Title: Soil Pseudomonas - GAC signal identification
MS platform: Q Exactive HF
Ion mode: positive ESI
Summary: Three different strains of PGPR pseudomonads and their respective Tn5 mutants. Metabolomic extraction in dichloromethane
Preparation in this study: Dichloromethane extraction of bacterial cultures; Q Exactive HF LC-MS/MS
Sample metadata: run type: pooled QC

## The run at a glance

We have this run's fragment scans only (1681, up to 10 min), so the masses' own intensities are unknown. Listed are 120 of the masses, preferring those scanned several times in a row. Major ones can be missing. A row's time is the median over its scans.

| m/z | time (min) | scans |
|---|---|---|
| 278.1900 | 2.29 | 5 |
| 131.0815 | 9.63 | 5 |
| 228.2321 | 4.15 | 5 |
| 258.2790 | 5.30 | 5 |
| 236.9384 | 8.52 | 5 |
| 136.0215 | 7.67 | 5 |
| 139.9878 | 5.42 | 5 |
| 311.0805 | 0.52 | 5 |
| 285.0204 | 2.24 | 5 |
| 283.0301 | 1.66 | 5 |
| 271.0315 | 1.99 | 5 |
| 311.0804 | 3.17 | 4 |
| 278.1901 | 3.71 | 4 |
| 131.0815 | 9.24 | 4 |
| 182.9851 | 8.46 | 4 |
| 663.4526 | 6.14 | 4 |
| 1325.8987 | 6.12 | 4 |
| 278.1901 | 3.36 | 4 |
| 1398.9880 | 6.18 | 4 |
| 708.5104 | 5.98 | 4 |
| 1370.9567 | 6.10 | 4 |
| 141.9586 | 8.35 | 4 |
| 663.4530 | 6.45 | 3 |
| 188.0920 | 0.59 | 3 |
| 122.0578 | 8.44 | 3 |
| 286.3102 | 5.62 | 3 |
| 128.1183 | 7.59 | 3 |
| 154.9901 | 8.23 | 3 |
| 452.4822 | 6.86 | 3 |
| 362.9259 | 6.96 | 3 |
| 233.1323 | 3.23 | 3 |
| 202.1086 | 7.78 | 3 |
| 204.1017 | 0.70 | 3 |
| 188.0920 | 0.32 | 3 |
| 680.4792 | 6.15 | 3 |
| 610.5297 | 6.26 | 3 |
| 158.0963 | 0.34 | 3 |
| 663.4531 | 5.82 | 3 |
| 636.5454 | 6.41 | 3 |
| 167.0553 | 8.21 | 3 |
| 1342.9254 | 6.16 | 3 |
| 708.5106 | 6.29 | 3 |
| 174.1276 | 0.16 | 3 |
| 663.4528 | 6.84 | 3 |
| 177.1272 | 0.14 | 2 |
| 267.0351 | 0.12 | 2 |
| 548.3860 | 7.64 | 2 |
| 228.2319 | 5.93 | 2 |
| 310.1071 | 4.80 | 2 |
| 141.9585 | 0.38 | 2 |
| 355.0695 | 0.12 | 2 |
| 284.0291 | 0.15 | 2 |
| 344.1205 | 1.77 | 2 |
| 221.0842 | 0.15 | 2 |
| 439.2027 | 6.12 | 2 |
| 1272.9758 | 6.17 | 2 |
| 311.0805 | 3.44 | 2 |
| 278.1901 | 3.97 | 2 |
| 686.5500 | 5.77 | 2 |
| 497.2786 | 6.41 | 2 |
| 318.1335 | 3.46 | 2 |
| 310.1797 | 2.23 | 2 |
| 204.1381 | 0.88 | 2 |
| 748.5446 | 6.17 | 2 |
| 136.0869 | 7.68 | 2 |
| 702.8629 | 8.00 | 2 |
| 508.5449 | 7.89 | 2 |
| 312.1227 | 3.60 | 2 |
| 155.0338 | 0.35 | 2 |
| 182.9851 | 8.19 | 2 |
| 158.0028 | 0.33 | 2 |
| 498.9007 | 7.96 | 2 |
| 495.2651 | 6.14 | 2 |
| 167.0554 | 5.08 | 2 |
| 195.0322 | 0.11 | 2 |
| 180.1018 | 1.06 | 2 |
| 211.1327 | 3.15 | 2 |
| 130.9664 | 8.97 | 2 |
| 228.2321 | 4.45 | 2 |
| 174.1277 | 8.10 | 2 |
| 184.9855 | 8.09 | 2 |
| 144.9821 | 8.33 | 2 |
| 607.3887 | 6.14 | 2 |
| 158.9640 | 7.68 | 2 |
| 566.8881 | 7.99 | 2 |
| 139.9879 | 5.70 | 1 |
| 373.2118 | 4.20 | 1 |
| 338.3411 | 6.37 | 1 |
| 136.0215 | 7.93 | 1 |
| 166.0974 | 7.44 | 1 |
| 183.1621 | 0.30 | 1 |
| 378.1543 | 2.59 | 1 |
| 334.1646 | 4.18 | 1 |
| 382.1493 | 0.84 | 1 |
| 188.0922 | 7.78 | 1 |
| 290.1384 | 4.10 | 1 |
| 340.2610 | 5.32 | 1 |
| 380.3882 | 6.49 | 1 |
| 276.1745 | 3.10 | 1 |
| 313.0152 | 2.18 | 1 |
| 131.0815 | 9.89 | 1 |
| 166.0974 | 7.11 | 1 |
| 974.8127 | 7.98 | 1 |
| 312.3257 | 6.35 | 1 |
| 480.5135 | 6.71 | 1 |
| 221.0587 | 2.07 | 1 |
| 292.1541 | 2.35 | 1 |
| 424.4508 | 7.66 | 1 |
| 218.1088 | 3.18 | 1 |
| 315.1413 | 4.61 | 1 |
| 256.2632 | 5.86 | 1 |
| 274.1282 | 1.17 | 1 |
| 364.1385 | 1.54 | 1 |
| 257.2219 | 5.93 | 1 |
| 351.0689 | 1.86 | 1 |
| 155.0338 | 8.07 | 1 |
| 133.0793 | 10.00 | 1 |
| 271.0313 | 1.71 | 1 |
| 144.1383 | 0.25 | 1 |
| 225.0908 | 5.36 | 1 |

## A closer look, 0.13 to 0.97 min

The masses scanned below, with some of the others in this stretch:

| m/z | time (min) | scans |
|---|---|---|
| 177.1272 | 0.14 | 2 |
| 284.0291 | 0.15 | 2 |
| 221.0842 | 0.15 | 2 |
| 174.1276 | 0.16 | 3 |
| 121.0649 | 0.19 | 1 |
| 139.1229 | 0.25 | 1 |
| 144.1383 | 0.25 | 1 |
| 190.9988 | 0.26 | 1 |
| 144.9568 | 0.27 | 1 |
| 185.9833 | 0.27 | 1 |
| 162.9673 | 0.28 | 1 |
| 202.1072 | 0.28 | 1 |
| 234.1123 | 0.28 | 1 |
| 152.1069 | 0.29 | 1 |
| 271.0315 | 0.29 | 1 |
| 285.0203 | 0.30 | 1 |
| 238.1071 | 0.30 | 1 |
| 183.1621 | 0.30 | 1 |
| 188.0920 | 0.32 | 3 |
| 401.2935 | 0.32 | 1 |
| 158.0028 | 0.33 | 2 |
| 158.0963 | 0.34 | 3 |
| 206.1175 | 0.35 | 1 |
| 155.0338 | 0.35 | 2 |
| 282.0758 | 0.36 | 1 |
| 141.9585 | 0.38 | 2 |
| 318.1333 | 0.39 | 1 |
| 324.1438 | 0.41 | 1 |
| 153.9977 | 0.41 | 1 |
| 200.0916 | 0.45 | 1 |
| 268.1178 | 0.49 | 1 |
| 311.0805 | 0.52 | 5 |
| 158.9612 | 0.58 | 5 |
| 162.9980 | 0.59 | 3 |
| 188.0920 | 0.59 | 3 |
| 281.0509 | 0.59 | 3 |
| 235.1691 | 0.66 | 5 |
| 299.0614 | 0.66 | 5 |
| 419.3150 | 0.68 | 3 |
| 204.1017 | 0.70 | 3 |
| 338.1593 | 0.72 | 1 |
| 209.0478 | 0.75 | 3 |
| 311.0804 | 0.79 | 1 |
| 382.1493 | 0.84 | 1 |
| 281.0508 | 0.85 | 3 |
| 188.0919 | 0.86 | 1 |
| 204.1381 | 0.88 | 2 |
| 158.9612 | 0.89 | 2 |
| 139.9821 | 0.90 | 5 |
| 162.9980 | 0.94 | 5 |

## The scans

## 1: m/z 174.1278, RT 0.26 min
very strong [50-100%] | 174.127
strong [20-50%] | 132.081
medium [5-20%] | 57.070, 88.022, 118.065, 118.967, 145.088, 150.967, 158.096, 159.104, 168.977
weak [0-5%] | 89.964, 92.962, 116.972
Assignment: Likely formula C12H15N ([M+H]+, ion C12H16N+).
Candidates for C12H15N [M+H]+, with the chance of each: 0.29 2,2,4-Trimethyl-1,2-dihydroquinoline, CC1=CC(C)(C)Nc2ccccc21; 0.71 other
Assigned peaks: 174.127 = precursor; 159.104 = C11H13N+•; 158.096 = C11H12N+ loss of CH4; 145.088 = C10H11N+•; 132.081 = C9H10N+ loss of C3H6; 118.065 = C8H8N+ loss of C4H8; 57.070 = C4H9+ loss of C8H7N

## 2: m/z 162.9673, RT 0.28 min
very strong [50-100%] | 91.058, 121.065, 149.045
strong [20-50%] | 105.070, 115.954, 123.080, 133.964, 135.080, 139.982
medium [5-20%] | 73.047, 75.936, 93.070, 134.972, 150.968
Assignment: Reads as inorganic or metal-containing ion. A better scan would help confirm this.

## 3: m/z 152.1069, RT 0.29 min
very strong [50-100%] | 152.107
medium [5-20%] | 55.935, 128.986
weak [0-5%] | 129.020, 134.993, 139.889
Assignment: Tentative composition C9H14NO+.

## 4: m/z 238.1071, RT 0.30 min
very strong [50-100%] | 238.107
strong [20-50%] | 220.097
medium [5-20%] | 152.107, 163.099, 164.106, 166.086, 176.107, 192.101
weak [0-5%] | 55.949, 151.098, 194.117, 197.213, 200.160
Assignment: Likely formula C12H15NO4 ([M+H]+, ion C12H16NO4+).
Assigned peaks: 238.107 = precursor; 220.097 = C12H14NO3+ loss of H2O; 194.117 = C11H16NO2+ loss of CO2; 192.101 = C11H14NO2+ loss of CH2O2; 176.107 = C11H14NO+ loss of CH2O3; 166.086 = C9H12NO2+ loss of C3H4O2; 164.106 = C10H14NO+ loss of C2H2O3; 163.099 = C10H13NO+•; 152.107 = C9H14NO+ loss of C3H2O3

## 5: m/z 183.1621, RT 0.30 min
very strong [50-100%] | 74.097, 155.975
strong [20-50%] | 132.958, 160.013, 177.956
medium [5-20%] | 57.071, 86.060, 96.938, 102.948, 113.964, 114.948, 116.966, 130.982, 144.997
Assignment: No confident match or formula.

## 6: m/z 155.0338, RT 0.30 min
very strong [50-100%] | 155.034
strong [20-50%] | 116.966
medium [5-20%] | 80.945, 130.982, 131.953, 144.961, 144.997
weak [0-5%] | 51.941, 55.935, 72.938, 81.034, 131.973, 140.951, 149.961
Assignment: Reads as inorganic or metal-containing ion.

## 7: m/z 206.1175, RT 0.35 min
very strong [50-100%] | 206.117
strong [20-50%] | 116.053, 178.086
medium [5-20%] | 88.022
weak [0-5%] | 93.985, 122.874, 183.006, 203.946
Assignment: Likely formula C12H15NO2 ([M+H]+, ion C12H16NO2+).
Assigned peaks: 206.117 = precursor; 178.086 = C10H12NO2+ loss of C2H4

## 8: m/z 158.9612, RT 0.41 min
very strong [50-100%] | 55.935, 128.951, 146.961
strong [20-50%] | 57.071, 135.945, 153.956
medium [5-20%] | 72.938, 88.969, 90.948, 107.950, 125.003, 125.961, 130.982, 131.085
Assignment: Reads as inorganic or metal-containing ion.

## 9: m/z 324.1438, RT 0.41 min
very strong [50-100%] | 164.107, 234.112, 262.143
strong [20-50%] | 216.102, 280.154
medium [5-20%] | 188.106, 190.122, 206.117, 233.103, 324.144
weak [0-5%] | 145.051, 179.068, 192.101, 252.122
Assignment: Tentative composition C16H22NO6+.
Assigned peaks: 324.144 = precursor; 280.154 = C15H22NO4+ loss of CO2; 262.143 = C15H20NO3+ loss of CH2O3; 234.112 = C13H16NO3+ loss of C3H6O3; 216.102 = C13H14NO2+ loss of C3H8O4; 206.117 = C12H16NO2+ loss of C4H6O4; 188.106 = C12H14NO+ loss of C4H8O5; 164.107 = C10H14NO+ loss of C6H8O5

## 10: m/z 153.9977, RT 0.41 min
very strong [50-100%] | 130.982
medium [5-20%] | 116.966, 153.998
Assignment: Reads as inorganic or metal-containing ion.

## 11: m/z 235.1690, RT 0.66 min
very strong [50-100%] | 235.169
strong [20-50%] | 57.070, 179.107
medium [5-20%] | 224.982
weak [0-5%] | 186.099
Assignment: Tentatively 3,5-Ditert-butyl-4-hydroxybenzaldehyde, CC(C)(C)c1cc(C=O)cc(C(C)(C)C)c1O or a related isomer (C15H22O2, [M+H]+).
Candidates for C15H22O2 [M+H]+, with the chance of each: 0.41 3,5-Ditert-butyl-4-hydroxybenzaldehyde, CC(C)(C)c1cc(C=O)cc(C(C)(C)C)c1O; 0.06 3,5-Di-tert-butylsalicylaldehyde, CC(C)(C)c1cc(C=O)c(O)c(C(C)(C)C)c1; 0.53 other
Assigned peaks: 235.169 = precursor; 179.107 = C11H15O2+ loss of C4H8; 57.070 = C4H9+ loss of C11H14O2

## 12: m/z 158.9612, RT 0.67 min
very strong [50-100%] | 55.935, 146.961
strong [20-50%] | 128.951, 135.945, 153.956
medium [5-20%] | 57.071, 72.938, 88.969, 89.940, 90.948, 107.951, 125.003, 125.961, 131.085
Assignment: Reads as inorganic or metal-containing ion.

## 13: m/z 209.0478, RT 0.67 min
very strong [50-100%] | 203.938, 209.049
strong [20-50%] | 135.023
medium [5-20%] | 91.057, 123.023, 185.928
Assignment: Reads as inorganic or metal-containing ion. A better scan would help confirm this.

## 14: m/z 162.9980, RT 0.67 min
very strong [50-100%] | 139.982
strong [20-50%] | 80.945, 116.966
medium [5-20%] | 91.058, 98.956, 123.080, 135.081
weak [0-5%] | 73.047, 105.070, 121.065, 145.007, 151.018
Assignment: Reads as inorganic or metal-containing ion.

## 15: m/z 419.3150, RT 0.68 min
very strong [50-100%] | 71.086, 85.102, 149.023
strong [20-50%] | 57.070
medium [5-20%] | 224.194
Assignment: Likely formula C26H42O4 ([M+H]+, ion C26H43O4+).
Assigned peaks: 149.023 = C8H5O3+; 85.102 = C6H13+; 71.086 = C5H11+; 57.070 = C4H9+

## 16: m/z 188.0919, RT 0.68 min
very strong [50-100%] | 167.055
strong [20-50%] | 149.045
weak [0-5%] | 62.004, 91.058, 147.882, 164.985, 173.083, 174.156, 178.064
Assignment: Reads as siloxane background ion.

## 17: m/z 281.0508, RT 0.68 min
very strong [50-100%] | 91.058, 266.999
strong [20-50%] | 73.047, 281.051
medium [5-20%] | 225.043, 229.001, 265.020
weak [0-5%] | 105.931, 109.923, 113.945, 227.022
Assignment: Reads as siloxane background ion.

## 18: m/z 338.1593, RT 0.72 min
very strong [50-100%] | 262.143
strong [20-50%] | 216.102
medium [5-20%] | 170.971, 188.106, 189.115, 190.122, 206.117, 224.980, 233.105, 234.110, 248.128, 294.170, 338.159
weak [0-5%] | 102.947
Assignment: Tentative composition C17H24NO6+.
Assigned peaks: 338.159 = precursor; 294.170 = C16H24NO4+ loss of CO2; 262.143 = C15H20NO3+ loss of C2H4O3; 248.128 = C14H18NO3+ loss of C3H6O3; 216.102 = C13H14NO2+ loss of C4H10O4; 206.117 = C12H16NO2+ loss of C5H8O4; 188.106 = C12H14NO+ loss of C5H10O5

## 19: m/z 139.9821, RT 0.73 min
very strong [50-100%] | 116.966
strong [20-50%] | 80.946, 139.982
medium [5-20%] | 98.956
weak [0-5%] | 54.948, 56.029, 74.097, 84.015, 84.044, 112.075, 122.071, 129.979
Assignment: Reads as inorganic or metal-containing ion. A better scan would help confirm this.

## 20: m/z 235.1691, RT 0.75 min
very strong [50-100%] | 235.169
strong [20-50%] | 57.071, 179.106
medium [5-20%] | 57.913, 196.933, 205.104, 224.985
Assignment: [M+H]+ of C15H22O2; best candidate, uncertain: 3,5-Ditert-butyl-4-hydroxybenzaldehyde, CC(C)(C)c1cc(C=O)cc(C(C)(C)C)c1O.
Candidates for C15H22O2 [M+H]+, with the chance of each: 0.52 3,5-Ditert-butyl-4-hydroxybenzaldehyde, CC(C)(C)c1cc(C=O)cc(C(C)(C)C)c1O; 0.04 3,5-Di-tert-butylsalicylaldehyde, CC(C)(C)c1cc(C=O)c(O)c(C(C)(C)C)c1; 0.44 other
Assigned peaks: 235.169 = precursor; 179.106 = C11H15O2+ loss of C4H8; 57.071 = C4H9+ loss of C11H14O2

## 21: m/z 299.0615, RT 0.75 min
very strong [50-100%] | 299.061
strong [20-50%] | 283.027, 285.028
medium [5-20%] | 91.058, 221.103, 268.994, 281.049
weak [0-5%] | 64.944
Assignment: Reads as metal adduct ion.

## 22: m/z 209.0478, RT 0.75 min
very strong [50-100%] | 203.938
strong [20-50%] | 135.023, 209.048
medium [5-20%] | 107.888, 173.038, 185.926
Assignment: Reads as inorganic or metal-containing ion. A better scan would help confirm this.

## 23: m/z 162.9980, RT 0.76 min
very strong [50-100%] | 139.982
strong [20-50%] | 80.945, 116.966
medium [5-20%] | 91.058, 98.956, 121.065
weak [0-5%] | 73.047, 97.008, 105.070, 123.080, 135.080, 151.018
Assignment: Reads as inorganic or metal-containing ion.

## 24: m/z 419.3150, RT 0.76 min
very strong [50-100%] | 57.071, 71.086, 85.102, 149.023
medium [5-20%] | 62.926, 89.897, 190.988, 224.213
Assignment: Likely formula C26H42O4 ([M+H]+, ion C26H43O4+).
Assigned peaks: 149.023 = C8H5O3+; 85.102 = C6H13+; 71.086 = C5H11+; 57.071 = C4H9+

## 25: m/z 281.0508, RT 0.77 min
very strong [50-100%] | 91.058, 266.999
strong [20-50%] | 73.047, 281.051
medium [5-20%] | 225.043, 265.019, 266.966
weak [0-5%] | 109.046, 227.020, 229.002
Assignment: Reads as siloxane background ion.

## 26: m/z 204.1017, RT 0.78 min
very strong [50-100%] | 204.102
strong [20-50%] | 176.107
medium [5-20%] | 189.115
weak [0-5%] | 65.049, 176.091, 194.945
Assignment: Likely formula C12H13NO2 ([M+H]+, ion C12H14NO2+).
Assigned peaks: 204.102 = precursor; 176.107 = C11H14NO+ loss of CO

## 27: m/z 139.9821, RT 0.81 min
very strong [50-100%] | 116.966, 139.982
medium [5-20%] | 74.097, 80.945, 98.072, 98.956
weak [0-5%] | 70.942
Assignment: Reads as inorganic or metal-containing ion. A better scan would help confirm this.

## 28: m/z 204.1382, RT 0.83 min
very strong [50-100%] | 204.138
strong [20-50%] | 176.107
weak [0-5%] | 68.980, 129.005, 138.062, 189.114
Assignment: Likely formula C13H17NO ([M+H]+, ion C13H18NO+).
Candidates for C13H17NO [M+H]+, with the chance of each: 0.14 COc1cc2c3c(c1)CCCN3CCC2; 0.86 other
Assigned peaks: 204.138 = precursor; 176.107 = C11H14NO+ loss of C2H4

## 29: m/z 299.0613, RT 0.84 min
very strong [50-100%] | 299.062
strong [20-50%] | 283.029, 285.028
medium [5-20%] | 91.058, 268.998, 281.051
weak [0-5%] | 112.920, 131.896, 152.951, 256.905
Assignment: Reads as metal adduct ion.

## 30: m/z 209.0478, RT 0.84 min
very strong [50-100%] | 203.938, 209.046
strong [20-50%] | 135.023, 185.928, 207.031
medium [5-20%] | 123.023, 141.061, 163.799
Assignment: Reads as inorganic or metal-containing ion. A better scan would help confirm this.

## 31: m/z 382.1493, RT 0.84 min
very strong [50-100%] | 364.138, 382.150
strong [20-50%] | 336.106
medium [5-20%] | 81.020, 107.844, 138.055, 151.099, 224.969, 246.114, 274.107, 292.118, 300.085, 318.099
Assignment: Likely formula C18H23NO8 ([M+H]+, ion C18H24NO8+).

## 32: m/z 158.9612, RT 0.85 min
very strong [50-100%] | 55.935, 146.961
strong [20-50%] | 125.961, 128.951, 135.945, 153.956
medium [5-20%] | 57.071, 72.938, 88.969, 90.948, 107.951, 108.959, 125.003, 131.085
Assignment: Reads as inorganic or metal-containing ion.

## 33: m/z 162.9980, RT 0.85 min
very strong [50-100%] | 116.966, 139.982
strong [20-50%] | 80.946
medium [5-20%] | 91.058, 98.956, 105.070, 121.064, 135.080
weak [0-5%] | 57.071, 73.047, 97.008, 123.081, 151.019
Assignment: Reads as inorganic or metal-containing ion.

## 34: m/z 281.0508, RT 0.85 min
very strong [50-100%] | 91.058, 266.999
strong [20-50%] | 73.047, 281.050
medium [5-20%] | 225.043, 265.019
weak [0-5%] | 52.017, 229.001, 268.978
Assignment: Reads as siloxane background ion.

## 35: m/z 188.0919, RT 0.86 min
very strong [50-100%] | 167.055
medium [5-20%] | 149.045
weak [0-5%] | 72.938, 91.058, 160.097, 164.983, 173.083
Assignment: Reads as siloxane background ion.

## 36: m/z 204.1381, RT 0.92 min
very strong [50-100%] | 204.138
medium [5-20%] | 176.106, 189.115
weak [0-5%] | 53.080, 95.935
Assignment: Likely formula C13H17NO ([M+H]+, ion C13H18NO+).
Candidates, with the chance of each: 0.28 COc1cc2c3c(c1)CCCN3CCC2 as [M+H]+; 0.05 5-Methoxy-1,2,3,3-tetramethyl-3H-indolium, COc1ccc2c(c1)C(C)(C)C(C)=[N+]2C as [M]+; 0.67 other
Assigned peaks: 204.138 = precursor; 189.115 = C12H15NO+•; 176.106 = C11H14NO+ loss of C2H4

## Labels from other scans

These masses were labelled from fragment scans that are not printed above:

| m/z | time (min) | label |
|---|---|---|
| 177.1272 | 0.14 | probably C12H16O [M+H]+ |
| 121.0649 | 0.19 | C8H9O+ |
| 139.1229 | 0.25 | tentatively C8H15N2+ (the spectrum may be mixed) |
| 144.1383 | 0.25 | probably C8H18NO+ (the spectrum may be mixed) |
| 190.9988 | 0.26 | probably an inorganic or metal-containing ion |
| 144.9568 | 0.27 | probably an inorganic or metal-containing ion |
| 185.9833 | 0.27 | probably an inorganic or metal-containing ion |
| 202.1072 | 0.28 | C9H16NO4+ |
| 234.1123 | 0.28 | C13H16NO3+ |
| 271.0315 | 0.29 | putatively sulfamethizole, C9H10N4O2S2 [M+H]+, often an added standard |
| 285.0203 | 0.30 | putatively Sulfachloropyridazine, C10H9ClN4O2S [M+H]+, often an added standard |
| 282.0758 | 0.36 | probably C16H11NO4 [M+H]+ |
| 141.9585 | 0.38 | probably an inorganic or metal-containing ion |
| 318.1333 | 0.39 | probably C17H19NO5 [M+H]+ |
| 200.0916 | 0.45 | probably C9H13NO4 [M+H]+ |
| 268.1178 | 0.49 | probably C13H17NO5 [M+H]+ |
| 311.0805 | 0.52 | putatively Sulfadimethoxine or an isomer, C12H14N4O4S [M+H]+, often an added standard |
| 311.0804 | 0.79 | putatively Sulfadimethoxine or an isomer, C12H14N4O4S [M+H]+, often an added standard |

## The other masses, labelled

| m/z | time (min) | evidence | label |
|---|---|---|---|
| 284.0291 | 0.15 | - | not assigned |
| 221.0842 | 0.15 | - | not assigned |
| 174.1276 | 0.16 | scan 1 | probably C12H15N [M+H]+ |
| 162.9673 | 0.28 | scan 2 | probably an inorganic or metal-containing ion |
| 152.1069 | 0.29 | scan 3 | tentatively C9H14NO+ |
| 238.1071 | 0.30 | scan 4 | probably C12H15NO4 [M+H]+ |
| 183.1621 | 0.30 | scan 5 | not assigned |
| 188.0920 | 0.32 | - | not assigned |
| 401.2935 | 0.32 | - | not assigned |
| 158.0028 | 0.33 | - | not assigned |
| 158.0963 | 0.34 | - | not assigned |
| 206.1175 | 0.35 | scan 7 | probably C12H15NO2 [M+H]+ |
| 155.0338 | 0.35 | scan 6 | probably an inorganic or metal-containing ion |
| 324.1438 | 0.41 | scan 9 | tentatively C16H22NO6+ |
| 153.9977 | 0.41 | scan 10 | probably an inorganic or metal-containing ion |
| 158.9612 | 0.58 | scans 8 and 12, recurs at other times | probably an inorganic or metal-containing ion (perhaps background, or a peak's tail) |
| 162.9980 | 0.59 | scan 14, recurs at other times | probably an inorganic or metal-containing ion (perhaps background, or a peak's tail) |
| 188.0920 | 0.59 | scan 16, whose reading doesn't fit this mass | not assigned |
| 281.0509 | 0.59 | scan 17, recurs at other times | probably a siloxane background ion (perhaps background, or a peak's tail) |
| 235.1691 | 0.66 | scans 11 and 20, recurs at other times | tentatively 3,5-Ditert-butyl-4-hydroxybenzaldehyde or an isomer, C15H22O2 [M+H]+, usually a lab contaminant (perhaps background, or a peak's tail) |
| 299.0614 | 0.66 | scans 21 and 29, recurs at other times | probably a metal adduct ion (perhaps background, or a peak's tail) |
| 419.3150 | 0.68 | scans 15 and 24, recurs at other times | probably C26H42O4 [M+H]+ (perhaps background, or a peak's tail) |
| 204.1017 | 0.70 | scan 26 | probably C12H13NO2 [M+H]+ |
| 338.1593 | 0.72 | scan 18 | tentatively C17H24NO6+ |
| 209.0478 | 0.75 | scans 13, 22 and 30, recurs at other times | probably an inorganic or metal-containing ion (perhaps background, or a peak's tail) |
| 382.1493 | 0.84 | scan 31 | probably C18H23NO8 [M+H]+ |
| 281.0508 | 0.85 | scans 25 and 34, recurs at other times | probably a siloxane background ion (perhaps background, or a peak's tail) |
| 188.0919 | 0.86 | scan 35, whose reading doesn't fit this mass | not assigned |
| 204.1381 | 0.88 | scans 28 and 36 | probably C13H17NO [M+H]+ |
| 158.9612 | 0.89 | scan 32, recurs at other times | probably an inorganic or metal-containing ion (perhaps background, or a peak's tail) |
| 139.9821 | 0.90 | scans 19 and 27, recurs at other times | probably an inorganic or metal-containing ion (perhaps background, or a peak's tail) |
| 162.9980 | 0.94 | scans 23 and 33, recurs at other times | probably an inorganic or metal-containing ion (perhaps background, or a peak's tail) |